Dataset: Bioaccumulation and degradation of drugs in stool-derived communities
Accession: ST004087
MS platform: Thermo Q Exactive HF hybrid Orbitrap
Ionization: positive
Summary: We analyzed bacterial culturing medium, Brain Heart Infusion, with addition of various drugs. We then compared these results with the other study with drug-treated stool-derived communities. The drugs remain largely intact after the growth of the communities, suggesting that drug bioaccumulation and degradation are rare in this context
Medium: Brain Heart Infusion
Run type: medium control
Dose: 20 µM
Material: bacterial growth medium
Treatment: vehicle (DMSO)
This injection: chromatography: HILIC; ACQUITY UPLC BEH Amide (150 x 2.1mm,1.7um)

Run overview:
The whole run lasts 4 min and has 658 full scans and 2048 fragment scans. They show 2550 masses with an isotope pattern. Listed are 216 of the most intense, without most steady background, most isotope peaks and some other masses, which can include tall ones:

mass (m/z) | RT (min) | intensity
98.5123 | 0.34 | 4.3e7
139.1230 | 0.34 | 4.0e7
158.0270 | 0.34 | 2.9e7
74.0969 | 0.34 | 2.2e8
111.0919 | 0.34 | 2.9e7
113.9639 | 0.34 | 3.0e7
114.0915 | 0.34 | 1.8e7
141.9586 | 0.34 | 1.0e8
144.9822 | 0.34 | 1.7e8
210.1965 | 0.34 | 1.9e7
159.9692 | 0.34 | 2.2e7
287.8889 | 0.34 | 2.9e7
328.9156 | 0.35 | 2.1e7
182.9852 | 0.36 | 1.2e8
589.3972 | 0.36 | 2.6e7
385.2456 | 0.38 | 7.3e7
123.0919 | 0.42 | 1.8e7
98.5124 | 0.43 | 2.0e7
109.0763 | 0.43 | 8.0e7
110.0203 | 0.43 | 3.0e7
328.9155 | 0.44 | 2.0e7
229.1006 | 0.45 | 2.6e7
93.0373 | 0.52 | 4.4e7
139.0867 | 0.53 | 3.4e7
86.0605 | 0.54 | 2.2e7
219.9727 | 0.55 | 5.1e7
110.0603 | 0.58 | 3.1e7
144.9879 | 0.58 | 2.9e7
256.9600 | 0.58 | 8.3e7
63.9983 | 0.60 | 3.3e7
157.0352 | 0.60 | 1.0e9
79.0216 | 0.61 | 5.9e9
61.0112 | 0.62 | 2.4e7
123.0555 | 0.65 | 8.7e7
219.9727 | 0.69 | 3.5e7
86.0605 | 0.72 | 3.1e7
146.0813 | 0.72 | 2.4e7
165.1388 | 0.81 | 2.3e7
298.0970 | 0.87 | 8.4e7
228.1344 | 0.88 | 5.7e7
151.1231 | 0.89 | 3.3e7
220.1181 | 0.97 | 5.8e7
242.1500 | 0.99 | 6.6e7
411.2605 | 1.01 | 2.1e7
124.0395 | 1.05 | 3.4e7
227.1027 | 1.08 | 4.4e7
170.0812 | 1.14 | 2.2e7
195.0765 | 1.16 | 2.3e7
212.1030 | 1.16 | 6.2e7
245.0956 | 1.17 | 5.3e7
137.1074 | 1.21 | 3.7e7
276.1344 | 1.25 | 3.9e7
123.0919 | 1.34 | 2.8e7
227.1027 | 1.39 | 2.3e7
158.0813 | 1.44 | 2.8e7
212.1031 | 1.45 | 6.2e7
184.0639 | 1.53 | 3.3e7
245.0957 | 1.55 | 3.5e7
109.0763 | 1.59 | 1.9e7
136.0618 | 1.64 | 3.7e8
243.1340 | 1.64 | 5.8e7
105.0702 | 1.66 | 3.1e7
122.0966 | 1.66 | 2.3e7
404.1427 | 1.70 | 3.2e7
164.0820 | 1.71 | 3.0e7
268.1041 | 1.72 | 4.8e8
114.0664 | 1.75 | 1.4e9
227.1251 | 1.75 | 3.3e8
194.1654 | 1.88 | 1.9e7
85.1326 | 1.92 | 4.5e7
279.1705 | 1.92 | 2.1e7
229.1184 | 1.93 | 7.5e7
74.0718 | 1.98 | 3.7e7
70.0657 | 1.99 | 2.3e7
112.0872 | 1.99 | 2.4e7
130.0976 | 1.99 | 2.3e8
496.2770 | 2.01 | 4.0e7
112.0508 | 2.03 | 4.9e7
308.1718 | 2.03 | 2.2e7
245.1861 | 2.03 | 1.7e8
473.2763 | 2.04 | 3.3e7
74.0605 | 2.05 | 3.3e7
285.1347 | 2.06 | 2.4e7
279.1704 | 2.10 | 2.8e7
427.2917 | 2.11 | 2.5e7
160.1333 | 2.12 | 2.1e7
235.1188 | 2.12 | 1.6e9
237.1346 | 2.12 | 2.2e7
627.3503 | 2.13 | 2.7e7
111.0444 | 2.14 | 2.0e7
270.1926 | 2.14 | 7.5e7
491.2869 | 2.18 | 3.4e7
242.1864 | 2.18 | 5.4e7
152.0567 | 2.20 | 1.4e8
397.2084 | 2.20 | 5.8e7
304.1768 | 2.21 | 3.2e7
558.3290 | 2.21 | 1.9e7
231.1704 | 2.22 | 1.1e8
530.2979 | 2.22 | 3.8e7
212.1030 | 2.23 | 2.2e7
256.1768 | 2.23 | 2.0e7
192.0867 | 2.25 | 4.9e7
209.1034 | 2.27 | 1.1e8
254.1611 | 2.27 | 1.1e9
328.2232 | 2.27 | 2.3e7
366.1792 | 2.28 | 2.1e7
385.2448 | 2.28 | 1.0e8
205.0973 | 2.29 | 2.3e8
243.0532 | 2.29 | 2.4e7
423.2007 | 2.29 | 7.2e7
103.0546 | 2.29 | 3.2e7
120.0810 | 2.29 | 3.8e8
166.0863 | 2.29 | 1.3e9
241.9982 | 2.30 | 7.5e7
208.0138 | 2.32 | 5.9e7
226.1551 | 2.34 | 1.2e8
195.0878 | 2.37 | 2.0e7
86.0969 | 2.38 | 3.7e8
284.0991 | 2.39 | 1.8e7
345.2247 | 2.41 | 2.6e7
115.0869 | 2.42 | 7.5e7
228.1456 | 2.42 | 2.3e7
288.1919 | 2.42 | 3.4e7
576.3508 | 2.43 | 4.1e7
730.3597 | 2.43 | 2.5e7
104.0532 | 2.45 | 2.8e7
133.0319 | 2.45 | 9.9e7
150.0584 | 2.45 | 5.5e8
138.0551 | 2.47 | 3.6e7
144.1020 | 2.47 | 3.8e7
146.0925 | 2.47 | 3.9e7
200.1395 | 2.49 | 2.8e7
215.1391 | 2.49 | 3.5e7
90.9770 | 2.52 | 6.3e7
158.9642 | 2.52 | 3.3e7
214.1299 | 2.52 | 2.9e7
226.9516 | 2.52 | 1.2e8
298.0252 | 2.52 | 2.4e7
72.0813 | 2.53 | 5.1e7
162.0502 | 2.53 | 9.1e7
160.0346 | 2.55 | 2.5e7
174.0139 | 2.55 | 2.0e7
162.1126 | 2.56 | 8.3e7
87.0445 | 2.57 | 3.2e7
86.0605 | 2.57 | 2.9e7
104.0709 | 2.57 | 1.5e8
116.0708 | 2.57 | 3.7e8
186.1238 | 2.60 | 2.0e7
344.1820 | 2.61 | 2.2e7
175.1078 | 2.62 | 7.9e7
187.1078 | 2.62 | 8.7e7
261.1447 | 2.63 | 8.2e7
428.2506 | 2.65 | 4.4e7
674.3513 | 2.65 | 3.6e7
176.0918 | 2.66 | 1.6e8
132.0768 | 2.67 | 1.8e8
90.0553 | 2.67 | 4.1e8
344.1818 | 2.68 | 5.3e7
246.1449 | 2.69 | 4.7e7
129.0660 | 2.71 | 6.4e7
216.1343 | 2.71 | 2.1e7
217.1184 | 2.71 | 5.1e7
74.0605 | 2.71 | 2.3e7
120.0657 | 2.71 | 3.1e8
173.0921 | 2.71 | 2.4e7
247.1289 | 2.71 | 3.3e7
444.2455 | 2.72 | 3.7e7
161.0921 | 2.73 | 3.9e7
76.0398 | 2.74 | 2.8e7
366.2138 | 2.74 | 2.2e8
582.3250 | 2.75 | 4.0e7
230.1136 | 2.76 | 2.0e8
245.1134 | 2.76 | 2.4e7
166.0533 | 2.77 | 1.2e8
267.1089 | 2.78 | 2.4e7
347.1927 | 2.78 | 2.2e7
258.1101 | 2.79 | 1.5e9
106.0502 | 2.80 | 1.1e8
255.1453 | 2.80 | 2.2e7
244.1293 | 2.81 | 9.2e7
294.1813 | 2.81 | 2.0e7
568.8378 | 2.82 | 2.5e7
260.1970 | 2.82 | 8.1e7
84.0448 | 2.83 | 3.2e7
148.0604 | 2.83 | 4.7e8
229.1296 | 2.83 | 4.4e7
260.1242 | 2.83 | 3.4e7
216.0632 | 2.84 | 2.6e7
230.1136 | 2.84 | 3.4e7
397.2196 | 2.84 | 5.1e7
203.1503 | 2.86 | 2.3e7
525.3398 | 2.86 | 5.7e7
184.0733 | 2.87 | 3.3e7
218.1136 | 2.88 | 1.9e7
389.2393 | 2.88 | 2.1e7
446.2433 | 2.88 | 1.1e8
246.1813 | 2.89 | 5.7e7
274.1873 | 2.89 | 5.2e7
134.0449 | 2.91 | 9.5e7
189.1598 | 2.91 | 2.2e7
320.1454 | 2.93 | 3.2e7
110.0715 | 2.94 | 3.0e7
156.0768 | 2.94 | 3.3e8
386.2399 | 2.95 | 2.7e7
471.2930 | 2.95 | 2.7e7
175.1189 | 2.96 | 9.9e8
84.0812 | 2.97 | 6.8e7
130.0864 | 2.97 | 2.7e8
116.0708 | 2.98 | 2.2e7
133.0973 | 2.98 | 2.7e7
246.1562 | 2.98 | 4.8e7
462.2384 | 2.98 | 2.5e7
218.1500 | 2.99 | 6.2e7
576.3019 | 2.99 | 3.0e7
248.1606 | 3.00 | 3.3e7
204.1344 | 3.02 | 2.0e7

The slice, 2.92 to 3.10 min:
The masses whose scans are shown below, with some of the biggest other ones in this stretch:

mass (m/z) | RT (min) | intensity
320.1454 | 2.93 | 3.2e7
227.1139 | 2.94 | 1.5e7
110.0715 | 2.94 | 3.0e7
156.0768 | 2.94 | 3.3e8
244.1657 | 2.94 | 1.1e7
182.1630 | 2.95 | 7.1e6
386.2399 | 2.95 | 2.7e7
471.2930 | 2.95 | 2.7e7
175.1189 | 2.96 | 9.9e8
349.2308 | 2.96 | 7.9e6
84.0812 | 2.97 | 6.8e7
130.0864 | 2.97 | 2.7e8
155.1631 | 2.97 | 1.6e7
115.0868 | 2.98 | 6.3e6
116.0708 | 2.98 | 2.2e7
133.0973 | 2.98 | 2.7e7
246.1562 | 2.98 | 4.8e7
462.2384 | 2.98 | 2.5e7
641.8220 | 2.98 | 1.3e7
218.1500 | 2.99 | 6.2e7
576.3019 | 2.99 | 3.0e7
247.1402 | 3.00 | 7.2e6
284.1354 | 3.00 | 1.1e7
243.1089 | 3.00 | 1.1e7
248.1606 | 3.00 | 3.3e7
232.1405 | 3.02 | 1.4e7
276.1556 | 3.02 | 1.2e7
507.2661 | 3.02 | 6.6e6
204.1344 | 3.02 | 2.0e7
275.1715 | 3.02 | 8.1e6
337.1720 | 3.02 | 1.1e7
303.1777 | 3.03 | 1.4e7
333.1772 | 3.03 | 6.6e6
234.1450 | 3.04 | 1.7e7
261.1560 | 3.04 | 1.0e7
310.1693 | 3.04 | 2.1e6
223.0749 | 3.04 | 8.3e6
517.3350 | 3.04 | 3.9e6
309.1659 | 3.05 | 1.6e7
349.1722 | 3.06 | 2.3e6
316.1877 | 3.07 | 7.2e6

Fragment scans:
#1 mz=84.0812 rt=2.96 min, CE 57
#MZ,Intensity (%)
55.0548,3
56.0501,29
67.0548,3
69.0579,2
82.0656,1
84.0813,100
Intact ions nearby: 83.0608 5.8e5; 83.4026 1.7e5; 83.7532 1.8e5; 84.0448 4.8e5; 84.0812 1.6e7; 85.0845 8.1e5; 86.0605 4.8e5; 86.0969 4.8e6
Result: Ion formula C5H10N+; adduct and structure open.
Possible structures (probability): Prolinol, OCC1CCCN1 as [M+H-H2O]+, p=16% | piperidin-3-ol, OC1CCCNC1 as [M+H-H2O]+, p=10% | Tetrahydropyridine, C1=CNCCC1 as [M+H]+, p=5% | none of these, p=69%
Peaks: 55.0548: C4H7+ (CH3N lost) | 56.0501: C3H6N+ (C2H4 lost) | 67.0548: C5H7+ (NH3 lost) | 84.0813: C5H10N+ (precursor)

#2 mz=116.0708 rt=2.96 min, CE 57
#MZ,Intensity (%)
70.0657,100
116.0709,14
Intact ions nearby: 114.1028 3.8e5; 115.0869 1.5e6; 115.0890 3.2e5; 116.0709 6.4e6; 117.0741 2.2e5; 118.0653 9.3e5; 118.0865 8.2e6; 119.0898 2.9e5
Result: Ion formula C5H10NO2+; adduct and structure open. Class: Carboxylic acids and derivatives. May be an in-source fragment.
Peaks: 70.0657: C4H8N+ (CH2O2 lost) | 116.0709: C5H10NO2+ (precursor)

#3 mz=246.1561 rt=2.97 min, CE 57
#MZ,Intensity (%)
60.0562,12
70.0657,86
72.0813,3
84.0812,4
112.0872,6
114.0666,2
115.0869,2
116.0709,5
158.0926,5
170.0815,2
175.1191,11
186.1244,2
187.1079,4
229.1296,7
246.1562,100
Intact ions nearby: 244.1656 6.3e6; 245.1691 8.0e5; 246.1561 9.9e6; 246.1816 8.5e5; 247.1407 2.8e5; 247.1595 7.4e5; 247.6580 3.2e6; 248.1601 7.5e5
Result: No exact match. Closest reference: 2-(2-amino-5-carbamimidamidopentanamido)-3-methylpentanoic acid, CCC(C)C(NC(=O)C(N)CCCN=C(N)N)C(=O)O ([M+H]+ 288.2030), shifted by -42.0470 (-C3H6). So [M+H]+ of C9H19N5O3. Treat the relationship as a lead only.
Peaks: 70.0657: C4H8N+ | 72.0813: C4H10N+ | 84.0812: C5H10N+ | 112.0872: C5H10N3+ | 114.0666: C4H8N3O+ | 115.0869: C5H11N2O+ | 116.0709: C5H10NO2+ | 158.0926: C6H12N3O2+ (C3H8N2O lost) | 175.1191: C6H15N4O2+ (C3H5NO lost) | 186.1244: C8H16N3O2+ (CH4N2O lost) | 187.1079: C8H15N2O3+ (CH5N3 lost) | 229.1296: C9H17N4O3+ (NH3 lost) | 246.1562: C9H20N5O3+ (precursor)

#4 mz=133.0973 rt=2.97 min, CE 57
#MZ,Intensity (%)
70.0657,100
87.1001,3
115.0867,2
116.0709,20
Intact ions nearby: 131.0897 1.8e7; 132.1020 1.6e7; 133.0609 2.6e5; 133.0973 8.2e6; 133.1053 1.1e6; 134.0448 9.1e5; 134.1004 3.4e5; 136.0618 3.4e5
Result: Likely Ornithine, NCCCC(N)C(=O)O (C5H12N2O2, [M+H]+).
Possible structures for C5H12N2O2 [M+H]+ (probability): Ornithine, NCCCC(N)C(=O)O, p=83% | none of these, p=17%
Peaks: 70.0657: C4H8N+ (CH5NO2 lost) | 116.0709: C5H10NO2+ (NH3 lost)

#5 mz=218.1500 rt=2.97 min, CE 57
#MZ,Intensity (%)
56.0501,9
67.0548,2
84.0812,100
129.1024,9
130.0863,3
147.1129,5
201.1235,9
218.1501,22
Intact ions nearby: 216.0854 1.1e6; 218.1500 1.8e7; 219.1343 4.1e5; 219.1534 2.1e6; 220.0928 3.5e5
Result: Ion formula C9H20N3O3+; adduct and structure open.
Peaks: 56.0501: C3H6N+ | 84.0812: C5H10N+ | 129.1024: C6H13N2O+ (C3H7NO2 lost) | 147.1129: C6H15N2O2+ (C3H5NO lost) | 201.1235: C9H17N2O3+ (NH3 lost) | 218.1501: C9H20N3O3+ (precursor)

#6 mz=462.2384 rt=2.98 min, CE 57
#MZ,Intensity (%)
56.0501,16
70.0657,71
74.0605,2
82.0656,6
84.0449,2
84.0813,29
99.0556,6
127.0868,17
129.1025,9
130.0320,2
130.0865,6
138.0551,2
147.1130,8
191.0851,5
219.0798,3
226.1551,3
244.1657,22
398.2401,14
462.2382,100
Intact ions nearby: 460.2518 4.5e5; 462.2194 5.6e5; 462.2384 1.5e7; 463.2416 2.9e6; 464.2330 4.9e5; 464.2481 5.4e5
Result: Likely formula C19H35N5O6S ([M+H]+, ion C19H36N5O6S+).
Possible structures for C19H35N5O6S [M+H]+ (probability): CC(NC(=O)C(N)CCS(C)=O)C(=O)N1CCCC1C(=O)NC(CCCCN)C(=O)O (in silico), p=13% | none of these, p=87%
Peaks: 56.0501: C3H6N+ | 70.0657: C4H8N+ | 82.0656: C5H8N+ | 84.0813: C5H10N+ | 99.0556: C4H7N2O+ | 127.0868: C6H11N2O+ | 129.1025: C6H13N2O+ | 130.0865: C6H12NO2+ | 147.1130: C6H15N2O2+ | 244.1657: C11H22N3O3+ | 398.2401: C18H32N5O5+ (CH4OS lost) | 462.2382: C19H36N5O6S+ (precursor)

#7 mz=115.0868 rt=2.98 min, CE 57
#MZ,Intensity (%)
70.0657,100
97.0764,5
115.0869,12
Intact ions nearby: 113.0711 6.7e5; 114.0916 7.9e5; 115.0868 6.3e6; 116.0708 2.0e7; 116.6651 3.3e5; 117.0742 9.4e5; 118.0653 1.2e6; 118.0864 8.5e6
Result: Elutes with scan 4, and together they fit one molecule, C5H12N2O2, as [M+H]+ there and [M+H-H2O]+ here. That would make the ion C5H11N2O+.
Possible structures (probability): 3-aminopiperidin-2-one, NC1CCCNC1=O as [M+H]+, p=34% | Ornithine, NCCCC(N)C(=O)O as [M+H-H2O]+, p=28% | prolinamide, NC(=O)C1CCCN1 as [M+H]+, p=7% | none of these, p=31%
Peaks: 70.0657: C4H8N+ (CH3NO lost) | 97.0764: C5H9N2+ (H2O lost) | 115.0869: C5H11N2O+ (precursor)

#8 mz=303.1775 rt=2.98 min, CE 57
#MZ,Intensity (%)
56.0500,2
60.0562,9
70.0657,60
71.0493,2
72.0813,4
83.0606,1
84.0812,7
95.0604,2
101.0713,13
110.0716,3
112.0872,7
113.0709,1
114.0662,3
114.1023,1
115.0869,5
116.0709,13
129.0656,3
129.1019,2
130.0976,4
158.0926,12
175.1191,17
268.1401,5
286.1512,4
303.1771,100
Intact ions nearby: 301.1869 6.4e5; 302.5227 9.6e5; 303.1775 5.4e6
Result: Ion formula C11H23N6O4+; adduct and structure open.
Peaks: 70.0657: C4H8N+ | 72.0813: C4H10N+ | 84.0812: C5H10N+ | 101.0713: C4H9N2O+ | 110.0716: C5H8N3+ | 112.0872: C5H10N3+ | 114.0662: C4H8N3O+ | 115.0869: C5H11N2O+ | 116.0709: C5H10NO2+ | 129.0656: C5H9N2O2+ | 130.0976: C5H12N3O+ | 158.0926: C6H12N3O2+ | 175.1191: C6H15N4O2+ | 286.1512: C11H20N5O4+ (NH3 lost) | 303.1771: C11H23N6O4+ (precursor)

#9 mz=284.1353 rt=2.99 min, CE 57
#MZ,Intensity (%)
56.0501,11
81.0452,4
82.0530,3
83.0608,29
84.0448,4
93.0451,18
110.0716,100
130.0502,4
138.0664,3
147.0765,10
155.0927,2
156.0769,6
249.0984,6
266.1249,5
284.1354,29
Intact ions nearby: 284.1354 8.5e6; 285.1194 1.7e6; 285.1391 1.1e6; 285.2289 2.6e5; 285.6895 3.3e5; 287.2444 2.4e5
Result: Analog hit: Carnosine | NCCC(=O)NC(Cc1c[nH]cn1)C(=O)O | [M+H]+ | delta +57.0215 | +C2H3NO. That gives C11H17N5O4 ([M+H]+). The scaffold is a hypothesis.
Peaks: 56.0501: C3H6N+ | 81.0452: C4H5N2+ | 83.0608: C4H7N2+ | 93.0451: C5H5N2+ | 110.0716: C5H8N3+ | 138.0664: C6H8N3O+ | 156.0769: C6H10N3O2+ | 249.0984: C11H13N4O3+ (H2O + NH3 lost) | 266.1249: C11H16N5O3+ (H2O lost) | 284.1354: C11H18N5O4+ (precursor)

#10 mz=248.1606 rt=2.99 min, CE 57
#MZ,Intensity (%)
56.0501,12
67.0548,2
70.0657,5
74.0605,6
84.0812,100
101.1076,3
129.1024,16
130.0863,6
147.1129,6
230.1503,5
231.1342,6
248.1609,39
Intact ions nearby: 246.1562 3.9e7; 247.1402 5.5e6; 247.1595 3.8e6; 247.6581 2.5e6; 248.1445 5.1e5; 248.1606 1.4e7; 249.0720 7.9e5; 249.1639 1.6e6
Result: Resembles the [M+H]+ spectrum of Lysyl-serine (NCCCCC(N)C(=O)NC(CO)C(=O)O, m/z 234.1448); the precursor differs by +CH2. Ion C10H22N3O4+, neutral C10H21N3O4. Suggests one more CH2 (methylated form or homolog).
Peaks: 56.0501: C3H6N+ | 67.0548: C5H7+ | 70.0657: C4H8N+ | 84.0812: C5H10N+ | 101.1076: C5H13N2+ | 129.1024: C6H13N2O+ | 130.0863: C6H12NO2+ | 147.1129: C6H15N2O2+ | 230.1503: C10H20N3O3+ (H2O lost) | 231.1342: C10H19N2O4+ (NH3 lost) | 248.1609: C10H22N3O4+ (precursor)

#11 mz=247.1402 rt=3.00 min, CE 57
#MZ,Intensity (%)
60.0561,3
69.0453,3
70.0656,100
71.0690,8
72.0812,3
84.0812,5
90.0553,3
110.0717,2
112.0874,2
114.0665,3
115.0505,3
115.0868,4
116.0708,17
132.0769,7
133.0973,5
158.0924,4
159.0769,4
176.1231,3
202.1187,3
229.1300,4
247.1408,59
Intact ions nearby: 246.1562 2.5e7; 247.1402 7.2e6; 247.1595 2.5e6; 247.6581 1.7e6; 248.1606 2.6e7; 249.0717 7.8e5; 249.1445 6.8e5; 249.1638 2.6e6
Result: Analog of Targinine (CNC(=N)NCCCC(N)C(=O)O); mass difference +58.0055, +C2H2O2. Formula C9H18N4O4, [M+H]+. Treat the relationship as a lead only.
Peaks: 70.0656: C4H8N+ | 72.0812: C4H10N+ | 112.0874: C5H10N3+ | 115.0505: C4H7N2O2+ | 115.0868: C5H11N2O+ | 116.0708: C5H10NO2+ | 132.0769: C4H10N3O2+ | 133.0973: C5H13N2O2+ | 158.0924: C6H12N3O2+ (C3H7NO2 lost) | 202.1187: C8H16N3O3+ (CH3NO lost) | 247.1408: C9H19N4O4+ (precursor)

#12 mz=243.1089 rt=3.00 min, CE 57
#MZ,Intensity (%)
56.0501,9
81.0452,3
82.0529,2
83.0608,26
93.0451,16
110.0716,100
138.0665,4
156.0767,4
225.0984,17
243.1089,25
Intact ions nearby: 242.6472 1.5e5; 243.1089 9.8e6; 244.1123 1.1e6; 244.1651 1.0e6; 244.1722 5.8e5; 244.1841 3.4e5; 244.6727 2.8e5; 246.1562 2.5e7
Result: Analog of N-Acetyl-L-carnosine (CC(=O)NCCC(=O)NC(Cc1cnc[nH]1)C(=O)O); mass difference -26.0157, -C2H2. Formula C9H14N4O4, [M+H]+. Likely change: C2H2 fewer. Treat the relationship as a lead only.
Peaks: 56.0501: C3H6N+ | 81.0452: C4H5N2+ | 83.0608: C4H7N2+ | 93.0451: C5H5N2+ | 110.0716: C5H8N3+ | 138.0665: C6H8N3O+ | 156.0767: C6H10N3O2+ (C3H5NO2 lost) | 225.0984: C9H13N4O3+ (H2O lost) | 243.1089: C9H15N4O4+ (precursor)

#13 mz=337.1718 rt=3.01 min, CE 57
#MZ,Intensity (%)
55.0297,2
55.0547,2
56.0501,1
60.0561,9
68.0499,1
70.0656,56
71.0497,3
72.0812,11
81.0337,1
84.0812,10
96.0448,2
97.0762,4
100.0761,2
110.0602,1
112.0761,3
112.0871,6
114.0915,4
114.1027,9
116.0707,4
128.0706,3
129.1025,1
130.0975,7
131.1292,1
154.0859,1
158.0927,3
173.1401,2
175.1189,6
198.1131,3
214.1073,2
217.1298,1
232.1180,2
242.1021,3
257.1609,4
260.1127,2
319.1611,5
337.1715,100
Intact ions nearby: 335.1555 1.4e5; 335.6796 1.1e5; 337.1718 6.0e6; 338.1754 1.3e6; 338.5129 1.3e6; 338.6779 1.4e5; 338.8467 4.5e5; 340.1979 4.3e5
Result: Likely formula C12H24N4O7 ([M+H]+, ion C12H25N4O7+).
Possible structures for C12H24N4O7 [M+H]+ (probability): N2-Fructopyranosylarginine, N=C(N)NCCCC(NCC1(O)OCC(O)C(O)C1O)C(=O)O, p=22% | NC(N)=NCCCC(NCC(=O)C(O)C(O)C(O)CO)C(=O)O, p=9% | NC(N)=NCCCC(NC1C(O)OC(CO)C(O)C1O)C(=O)O, p=5% | none of these, p=64%
Peaks: 55.0547: C4H7+ | 70.0656: C4H8N+ | 71.0497: C4H7O+ | 72.0812: C4H10N+ | 84.0812: C5H10N+ | 97.0762: C5H9N2+ | 112.0761: C6H10NO+ | 112.0871: C5H10N3+ | 114.0915: C6H12NO+ | 114.1027: C5H12N3+ | 116.0707: C5H10NO2+ | 128.0706: C6H10NO2+ | 130.0975: C5H12N3O+ | 158.0927: C6H12N3O2+ | 173.1401: C7H17N4O+ | 175.1189: C6H15N4O2+ | 198.1131: C10H16NO3+ | 242.1021: C11H16NO5+ | 257.1609: C11H21N4O3+ (CH4O4 lost) | 337.1715: C12H25N4O7+ (precursor)

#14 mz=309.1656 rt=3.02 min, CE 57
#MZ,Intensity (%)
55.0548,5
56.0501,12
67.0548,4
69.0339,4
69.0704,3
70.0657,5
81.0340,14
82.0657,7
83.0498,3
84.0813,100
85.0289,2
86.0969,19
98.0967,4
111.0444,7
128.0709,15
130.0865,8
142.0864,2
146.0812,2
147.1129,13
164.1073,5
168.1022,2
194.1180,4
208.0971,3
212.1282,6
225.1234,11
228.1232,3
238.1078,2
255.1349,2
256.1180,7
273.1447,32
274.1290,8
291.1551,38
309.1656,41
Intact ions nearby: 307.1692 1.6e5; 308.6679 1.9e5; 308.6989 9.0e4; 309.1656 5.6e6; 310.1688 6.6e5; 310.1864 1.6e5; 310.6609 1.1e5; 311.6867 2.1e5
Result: C12H24N2O7, [M+H]+: fructosyl-lysine or an isomer (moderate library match). NC(CCCCNCC(=O)C(O)C(O)C(O)CO)C(=O)O.
Peaks: 55.0548: C4H7+ | 56.0501: C3H6N+ | 67.0548: C5H7+ | 69.0339: C4H5O+ | 70.0657: C4H8N+ | 81.0340: C5H5O+ | 82.0657: C5H8N+ | 83.0498: C5H7O+ | 84.0813: C5H10N+ | 85.0289: C4H5O2+ | 98.0967: C6H12N+ | 111.0444: C6H7O2+ | 128.0709: C6H10NO2+ | 130.0865: C6H12NO2+ | 146.0812: C6H12NO3+ | 147.1129: C6H15N2O2+ | 164.1073: C10H14NO+ | 194.1180: C11H16NO2+ | 208.0971: C11H14NO3+ | 212.1282: C11H18NO3+ | 225.1234: C11H17N2O3+ | 255.1349: C12H19N2O4+ (3 H2O lost) | 273.1447: C12H21N2O5+ (2 H2O lost) | 291.1551: C12H23N2O6+ (H2O lost) | 309.1656: C12H25N2O7+ (precursor)

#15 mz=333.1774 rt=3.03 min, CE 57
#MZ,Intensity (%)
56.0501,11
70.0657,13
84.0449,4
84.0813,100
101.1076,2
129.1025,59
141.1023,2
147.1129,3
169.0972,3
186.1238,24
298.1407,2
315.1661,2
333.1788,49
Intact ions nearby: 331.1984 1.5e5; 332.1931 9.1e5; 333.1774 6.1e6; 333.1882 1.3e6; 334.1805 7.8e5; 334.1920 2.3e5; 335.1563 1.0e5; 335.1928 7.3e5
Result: Likely formula C13H24N4O6 ([M+H]+, ion C13H25N4O6+).
Possible structures for C13H24N4O6 [M+H]+ (probability): Lys-Gly-Glu, NCCCCC(N)C(=O)NCC(=O)NC(CCC(=O)O)C(=O)O, p=17% | Gly-Lys-Glu, NCCCCC(NC(=O)CN)C(=O)NC(CCC(=O)O)C(=O)O, p=11% | none of these, p=72%
Peaks: 56.0501: C3H6N+ | 70.0657: C4H8N+ | 84.0813: C5H10N+ | 129.1025: C6H13N2O+ | 186.1238: C8H16N3O2+ | 333.1788: C13H25N4O6+ (precursor)

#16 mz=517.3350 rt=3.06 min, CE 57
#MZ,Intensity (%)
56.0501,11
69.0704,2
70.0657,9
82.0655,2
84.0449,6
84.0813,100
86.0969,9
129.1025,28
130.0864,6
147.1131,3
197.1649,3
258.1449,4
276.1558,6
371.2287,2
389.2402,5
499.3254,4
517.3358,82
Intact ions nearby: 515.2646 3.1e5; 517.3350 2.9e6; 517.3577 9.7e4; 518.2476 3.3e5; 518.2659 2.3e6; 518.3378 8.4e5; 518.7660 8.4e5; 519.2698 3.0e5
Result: Likely formula C23H44N6O7 ([M+H]+, ion C23H45N6O7+).
Peaks: 56.0501: C3H6N+ | 70.0657: C4H8N+ | 84.0449: C4H6NO+ | 84.0813: C5H10N+ | 86.0969: C5H12N+ | 129.1025: C6H13N2O+ | 130.0864: C6H12NO2+ | 276.1558: C11H22N3O5+ | 389.2402: C17H33N4O6+ | 499.3254: C23H43N6O6+ (H2O lost) | 517.3358: C23H45N6O7+ (precursor)

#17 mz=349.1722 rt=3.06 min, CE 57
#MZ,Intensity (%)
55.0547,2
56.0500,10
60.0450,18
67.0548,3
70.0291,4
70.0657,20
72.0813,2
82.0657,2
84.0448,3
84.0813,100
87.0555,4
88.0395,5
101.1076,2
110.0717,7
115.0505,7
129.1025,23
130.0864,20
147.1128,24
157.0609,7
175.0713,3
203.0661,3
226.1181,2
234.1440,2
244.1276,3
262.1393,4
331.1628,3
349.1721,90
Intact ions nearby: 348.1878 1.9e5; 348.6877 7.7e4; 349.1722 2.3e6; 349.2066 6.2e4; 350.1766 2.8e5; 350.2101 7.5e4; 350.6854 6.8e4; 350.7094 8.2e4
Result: [M+H]+ of C13H24N4O7; a weak lead is aspartylseryllysine, NCCCCC(NC(=O)C(CO)NC(=O)C(N)CC(=O)O)C(=O)O or something close to it.
Peaks: 56.0500: C3H6N+ | 60.0450: C2H6NO+ | 70.0291: C3H4NO+ | 70.0657: C4H8N+ | 84.0813: C5H10N+ | 88.0395: C3H6NO2+ | 110.0717: C5H8N3+ | 115.0505: C4H7N2O2+ | 129.1025: C6H13N2O+ | 130.0864: C6H12NO2+ | 147.1128: C6H15N2O2+ | 157.0609: C6H9N2O3+ | 349.1721: C13H25N4O7+ (precursor)

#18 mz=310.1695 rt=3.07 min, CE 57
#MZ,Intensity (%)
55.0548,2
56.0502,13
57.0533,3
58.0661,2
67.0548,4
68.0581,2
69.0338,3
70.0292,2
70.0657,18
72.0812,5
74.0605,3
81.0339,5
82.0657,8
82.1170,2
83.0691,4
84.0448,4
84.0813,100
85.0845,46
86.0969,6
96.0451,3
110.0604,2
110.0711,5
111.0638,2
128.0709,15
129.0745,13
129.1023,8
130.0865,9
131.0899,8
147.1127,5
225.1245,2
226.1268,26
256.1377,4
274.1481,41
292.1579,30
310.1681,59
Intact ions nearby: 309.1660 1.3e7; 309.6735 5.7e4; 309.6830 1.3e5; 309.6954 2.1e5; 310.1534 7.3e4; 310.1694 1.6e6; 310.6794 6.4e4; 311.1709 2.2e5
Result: Ion formula C12H25N2O7+; adduct and structure open. The selected precursor is its M+1 isotope peak.

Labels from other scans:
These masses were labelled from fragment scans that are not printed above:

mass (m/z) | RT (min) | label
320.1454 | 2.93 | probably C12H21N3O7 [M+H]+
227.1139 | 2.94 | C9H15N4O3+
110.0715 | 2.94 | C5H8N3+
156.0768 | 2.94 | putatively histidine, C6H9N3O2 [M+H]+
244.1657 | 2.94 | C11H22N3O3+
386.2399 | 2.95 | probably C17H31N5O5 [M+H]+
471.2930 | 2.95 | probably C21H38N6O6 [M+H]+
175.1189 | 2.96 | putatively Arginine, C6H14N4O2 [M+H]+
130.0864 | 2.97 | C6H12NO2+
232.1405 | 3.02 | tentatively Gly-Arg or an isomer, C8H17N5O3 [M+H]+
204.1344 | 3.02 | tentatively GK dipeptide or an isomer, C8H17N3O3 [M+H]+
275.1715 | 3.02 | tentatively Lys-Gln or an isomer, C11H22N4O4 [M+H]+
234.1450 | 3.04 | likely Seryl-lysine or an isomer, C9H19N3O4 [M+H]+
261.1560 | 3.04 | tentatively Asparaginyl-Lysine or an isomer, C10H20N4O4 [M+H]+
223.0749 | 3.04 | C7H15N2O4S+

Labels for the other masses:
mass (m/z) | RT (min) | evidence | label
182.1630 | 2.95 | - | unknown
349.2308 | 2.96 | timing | probably [2M+H]+ of the molecule that gives 175.1189 (putatively Arginine)
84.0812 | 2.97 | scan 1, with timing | C5H10N+, probably an in-source fragment of the molecule that gives 218.1500 (C9H20N3O3+)
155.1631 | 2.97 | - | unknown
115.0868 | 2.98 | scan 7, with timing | probably [M+H-H2O]+ of the molecule that gives 133.0973 (likely Ornithine)
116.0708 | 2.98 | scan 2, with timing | probably [M+H-NH3]+ of the molecule that gives 133.0973 (likely Ornithine)
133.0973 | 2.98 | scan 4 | likely Ornithine, C5H12N2O2 [M+H]+
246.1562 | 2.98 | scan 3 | probably C9H19N5O3 [M+H]+
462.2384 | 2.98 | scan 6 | probably C19H35N5O6S [M+H]+
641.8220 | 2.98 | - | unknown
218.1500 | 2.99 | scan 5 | C9H20N3O3+
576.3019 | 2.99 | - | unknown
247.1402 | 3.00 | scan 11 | probably C9H18N4O4 [M+H]+
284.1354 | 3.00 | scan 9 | probably C11H17N5O4 [M+H]+
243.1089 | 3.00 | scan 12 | probably C9H14N4O4 [M+H]+
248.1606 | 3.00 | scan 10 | probably C10H21N3O4 [M+H]+
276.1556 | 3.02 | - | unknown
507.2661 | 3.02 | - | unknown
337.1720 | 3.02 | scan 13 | probably C12H24N4O7 [M+H]+
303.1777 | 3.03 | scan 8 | C11H23N6O4+
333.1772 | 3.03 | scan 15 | probably C13H24N4O6 [M+H]+
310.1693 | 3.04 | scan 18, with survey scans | probably an isotope peak of 309.1659
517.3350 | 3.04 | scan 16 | probably C23H44N6O7 [M+H]+
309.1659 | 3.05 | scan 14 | tentatively fructosyl-lysine or an isomer, C12H24N2O7 [M+H]+
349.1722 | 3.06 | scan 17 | tentatively aspartylseryllysine or an isomer, C13H24N4O7 [M+H]+
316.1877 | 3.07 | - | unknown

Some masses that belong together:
- At 2.96 min, 2 masses probably come from one molecule, putatively Arginine (C6H14N4O2): 175.1189 [M+H]+ and 349.2308 [2M+H]+.
- At 2.98 min, 3 masses probably come from one molecule, likely Ornithine (C5H12N2O2): 133.0973 [M+H]+, 115.0868 [M+H-H2O]+ and 116.0708 [M+H-NH3]+.